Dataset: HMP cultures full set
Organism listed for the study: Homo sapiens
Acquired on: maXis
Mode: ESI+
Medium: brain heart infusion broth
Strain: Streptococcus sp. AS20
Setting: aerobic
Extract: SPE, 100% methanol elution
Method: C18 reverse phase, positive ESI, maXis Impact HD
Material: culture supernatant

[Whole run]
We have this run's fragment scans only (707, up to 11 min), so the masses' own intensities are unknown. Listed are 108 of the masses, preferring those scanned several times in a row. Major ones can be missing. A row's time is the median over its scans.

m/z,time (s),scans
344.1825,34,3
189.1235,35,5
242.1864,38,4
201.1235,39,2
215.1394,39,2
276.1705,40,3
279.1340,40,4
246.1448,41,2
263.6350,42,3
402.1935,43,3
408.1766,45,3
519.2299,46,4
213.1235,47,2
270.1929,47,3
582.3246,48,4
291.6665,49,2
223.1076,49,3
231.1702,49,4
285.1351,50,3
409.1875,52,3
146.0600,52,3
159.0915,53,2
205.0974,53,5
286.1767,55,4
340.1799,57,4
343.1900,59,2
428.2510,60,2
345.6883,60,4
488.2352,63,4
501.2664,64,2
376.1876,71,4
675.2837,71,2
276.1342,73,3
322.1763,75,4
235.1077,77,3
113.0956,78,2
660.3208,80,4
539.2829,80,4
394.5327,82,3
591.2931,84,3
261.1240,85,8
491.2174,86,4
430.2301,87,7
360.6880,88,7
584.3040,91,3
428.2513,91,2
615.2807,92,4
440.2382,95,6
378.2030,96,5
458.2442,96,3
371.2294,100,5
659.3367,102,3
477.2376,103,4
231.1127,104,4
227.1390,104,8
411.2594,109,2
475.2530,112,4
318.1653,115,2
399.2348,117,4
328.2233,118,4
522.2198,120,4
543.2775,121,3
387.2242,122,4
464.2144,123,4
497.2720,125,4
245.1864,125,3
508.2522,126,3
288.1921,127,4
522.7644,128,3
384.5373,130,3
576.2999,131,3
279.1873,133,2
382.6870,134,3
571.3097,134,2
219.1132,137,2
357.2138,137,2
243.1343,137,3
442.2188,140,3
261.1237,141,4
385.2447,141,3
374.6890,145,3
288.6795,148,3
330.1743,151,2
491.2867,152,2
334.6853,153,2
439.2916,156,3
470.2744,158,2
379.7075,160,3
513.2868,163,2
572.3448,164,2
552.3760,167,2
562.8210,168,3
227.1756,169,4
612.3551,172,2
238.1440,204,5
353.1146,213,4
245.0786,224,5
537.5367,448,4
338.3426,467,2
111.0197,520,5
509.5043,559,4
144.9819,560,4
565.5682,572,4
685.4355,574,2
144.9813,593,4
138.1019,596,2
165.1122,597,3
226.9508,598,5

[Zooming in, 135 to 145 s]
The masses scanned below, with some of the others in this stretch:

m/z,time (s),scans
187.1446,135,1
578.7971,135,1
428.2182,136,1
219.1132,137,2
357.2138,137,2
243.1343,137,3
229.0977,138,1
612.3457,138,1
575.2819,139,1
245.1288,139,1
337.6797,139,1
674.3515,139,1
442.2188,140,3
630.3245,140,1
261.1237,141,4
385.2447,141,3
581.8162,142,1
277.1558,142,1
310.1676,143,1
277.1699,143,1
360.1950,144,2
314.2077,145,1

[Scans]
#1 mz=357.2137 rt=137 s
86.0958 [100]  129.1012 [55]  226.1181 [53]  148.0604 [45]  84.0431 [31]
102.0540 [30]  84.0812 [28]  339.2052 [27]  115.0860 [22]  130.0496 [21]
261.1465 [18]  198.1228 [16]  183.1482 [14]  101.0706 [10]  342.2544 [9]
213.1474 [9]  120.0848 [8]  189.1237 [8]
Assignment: Likely formula C16H28N4O5 ([M+H]+, ion C16H29N4O5+).

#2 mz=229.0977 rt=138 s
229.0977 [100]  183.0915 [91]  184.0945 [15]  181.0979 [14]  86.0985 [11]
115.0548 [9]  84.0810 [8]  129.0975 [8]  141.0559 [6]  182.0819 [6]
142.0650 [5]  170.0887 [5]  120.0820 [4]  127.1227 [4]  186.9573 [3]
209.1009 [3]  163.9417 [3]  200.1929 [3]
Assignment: Precursor loses CH2O2 to 183.0915. Tentatively CC1=NC(C(=O)O)Cc2c1[nH]c1ccccc21 (C13H12N2O2, [M+H]+). This scan alone may not settle the call.
Possible structures for C13H12N2O2 [M+H]+ (probability):
0.67 CC1=NC(C(=O)O)Cc2c1[nH]c1ccccc21
0.33 not listed

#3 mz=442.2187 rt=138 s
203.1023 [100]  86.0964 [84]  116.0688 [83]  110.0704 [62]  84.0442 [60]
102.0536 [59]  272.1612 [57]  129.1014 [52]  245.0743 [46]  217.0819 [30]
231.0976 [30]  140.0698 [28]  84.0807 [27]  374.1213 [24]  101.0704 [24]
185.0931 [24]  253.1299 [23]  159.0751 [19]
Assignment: Small ions: 102.0536 C4H8NO2+, 101.0704 C4H9N2O+, 86.0964 C5H12N+, 84.0807 C5H10N+, 84.0442 C4H6NO+. Often a marker: 86.0964 (leucine or isoleucine immonium), 84.0807 (lysine or pipecolate immonium), 84.0442 (glutamate or glutamine fragment); isomers are possible. No confident formula. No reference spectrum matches.

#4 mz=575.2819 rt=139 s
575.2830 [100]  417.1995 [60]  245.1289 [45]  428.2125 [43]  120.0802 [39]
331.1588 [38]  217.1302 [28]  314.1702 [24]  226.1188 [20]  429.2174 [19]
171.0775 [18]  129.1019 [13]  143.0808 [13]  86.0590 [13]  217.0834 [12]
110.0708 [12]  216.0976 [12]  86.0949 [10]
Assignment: Tentative composition C27H39N6O8+.
Possible structures for C27H38N6O8 [M+H]+ (probability):
0.29 NC(=O)CCC(NC(=O)C1CCCN1C(=O)C1CCCN1C(=O)C(N)Cc1ccccc1)C(=O)NC(CO)C(=O)O
0.71 not listed

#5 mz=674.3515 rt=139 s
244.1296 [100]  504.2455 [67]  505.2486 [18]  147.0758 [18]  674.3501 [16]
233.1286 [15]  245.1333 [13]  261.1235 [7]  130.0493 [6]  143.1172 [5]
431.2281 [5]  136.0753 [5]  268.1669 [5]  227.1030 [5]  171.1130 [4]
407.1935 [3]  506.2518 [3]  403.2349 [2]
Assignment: [M+H]+ of C32H47N7O9; a weak lead is CC(N)C(=O)NC(C(=O)N1CCCC1C(=O)NC(Cc1ccc(O)cc1)C(=O)N1CCCC1C(=O)NC(CCC(N)=O)C(=O)O)C(C)C or something close to it.

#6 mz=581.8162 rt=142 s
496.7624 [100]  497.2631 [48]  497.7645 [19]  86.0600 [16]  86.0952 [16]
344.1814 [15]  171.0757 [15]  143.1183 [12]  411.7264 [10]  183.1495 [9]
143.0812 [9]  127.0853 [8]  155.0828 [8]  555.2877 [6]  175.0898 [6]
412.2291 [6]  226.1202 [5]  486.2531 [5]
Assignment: Small ions: 143.1183 C7H15N2O+, 86.0952 C5H12N+, 86.0600 C4H8NO+. Often a marker: 86.0952 (leucine or isoleucine immonium); isomers are possible. No confident formula. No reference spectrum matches.

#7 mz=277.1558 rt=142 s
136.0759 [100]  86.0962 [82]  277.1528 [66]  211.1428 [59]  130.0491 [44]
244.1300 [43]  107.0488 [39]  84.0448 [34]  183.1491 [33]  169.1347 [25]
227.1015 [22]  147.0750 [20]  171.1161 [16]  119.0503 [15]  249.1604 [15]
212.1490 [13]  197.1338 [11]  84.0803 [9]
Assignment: Precursor loses CO to 249.1604. [M+H]+ of C15H20N2O3; a weak lead is Cyclo(Tyr-Leu), CC(C)CC1NC(=O)C(Cc2ccc(O)cc2)NC1=O or something close to it.
Possible structures for C15H20N2O3 [M+H]+ (probability):
0.43 Cyclo(Tyr-Leu), CC(C)CC1NC(=O)C(Cc2ccc(O)cc2)NC1=O
0.11 CCC(C)C1NC(=O)C(Cc2ccc(O)cc2)NC1=O
0.46 not listed

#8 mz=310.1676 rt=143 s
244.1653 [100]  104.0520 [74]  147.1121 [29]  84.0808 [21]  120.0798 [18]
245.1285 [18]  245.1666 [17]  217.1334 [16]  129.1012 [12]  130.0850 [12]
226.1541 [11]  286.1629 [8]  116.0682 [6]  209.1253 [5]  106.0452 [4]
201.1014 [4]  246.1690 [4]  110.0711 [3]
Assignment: Small ions: 84.0808 C5H10N+. Often a marker: 84.0808 (lysine or pipecolate immonium); isomers are possible. Candidate ion formulas, none certain: C13H28NO5S+, score 0.10. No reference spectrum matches.

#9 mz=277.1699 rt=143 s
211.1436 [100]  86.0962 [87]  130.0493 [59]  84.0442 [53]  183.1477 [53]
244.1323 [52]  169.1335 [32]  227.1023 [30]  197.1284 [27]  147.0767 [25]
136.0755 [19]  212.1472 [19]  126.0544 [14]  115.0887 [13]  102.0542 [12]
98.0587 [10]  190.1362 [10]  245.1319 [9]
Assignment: Small ions: 102.0542 C4H8NO2+, 86.0962 C5H12N+, 84.0442 C4H6NO+. Often a marker: 86.0962 (leucine or isoleucine immonium), 84.0442 (glutamate or glutamine fragment); isomers are possible. No confident formula. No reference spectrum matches.

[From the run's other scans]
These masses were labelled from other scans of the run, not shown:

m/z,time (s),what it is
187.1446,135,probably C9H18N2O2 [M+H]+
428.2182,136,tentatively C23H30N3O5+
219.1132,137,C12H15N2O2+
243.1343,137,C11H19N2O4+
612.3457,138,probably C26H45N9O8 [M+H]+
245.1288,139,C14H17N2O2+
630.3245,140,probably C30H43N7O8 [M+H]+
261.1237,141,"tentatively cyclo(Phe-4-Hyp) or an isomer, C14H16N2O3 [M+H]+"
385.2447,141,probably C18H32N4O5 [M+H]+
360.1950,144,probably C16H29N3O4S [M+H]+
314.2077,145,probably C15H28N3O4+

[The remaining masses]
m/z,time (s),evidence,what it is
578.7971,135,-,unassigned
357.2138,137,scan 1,probably C16H28N4O5 [M+H]+
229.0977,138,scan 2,"tentatively CC1=NC(C(=O)O)Cc2c1[nH]c1ccccc21, C13H12N2O2 [M+H]+"
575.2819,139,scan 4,tentatively C27H39N6O8+
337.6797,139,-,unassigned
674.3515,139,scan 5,"tentatively CC(N)C(=O)NC(C(=O)N1CCCC1C(=O)NC(Cc1ccc(O)cc1)C(=O)N1CCCC1C(=O)NC(CCC(N)=O)C(=O)O)C(C)C or an isomer, C32H47N7O9 [M+H]+"
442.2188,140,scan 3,unassigned
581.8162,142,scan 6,unassigned
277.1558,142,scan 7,"tentatively Cyclo(Tyr-Leu) or an isomer, C15H20N2O3 [M+H]+"
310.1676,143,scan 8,unassigned
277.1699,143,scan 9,unassigned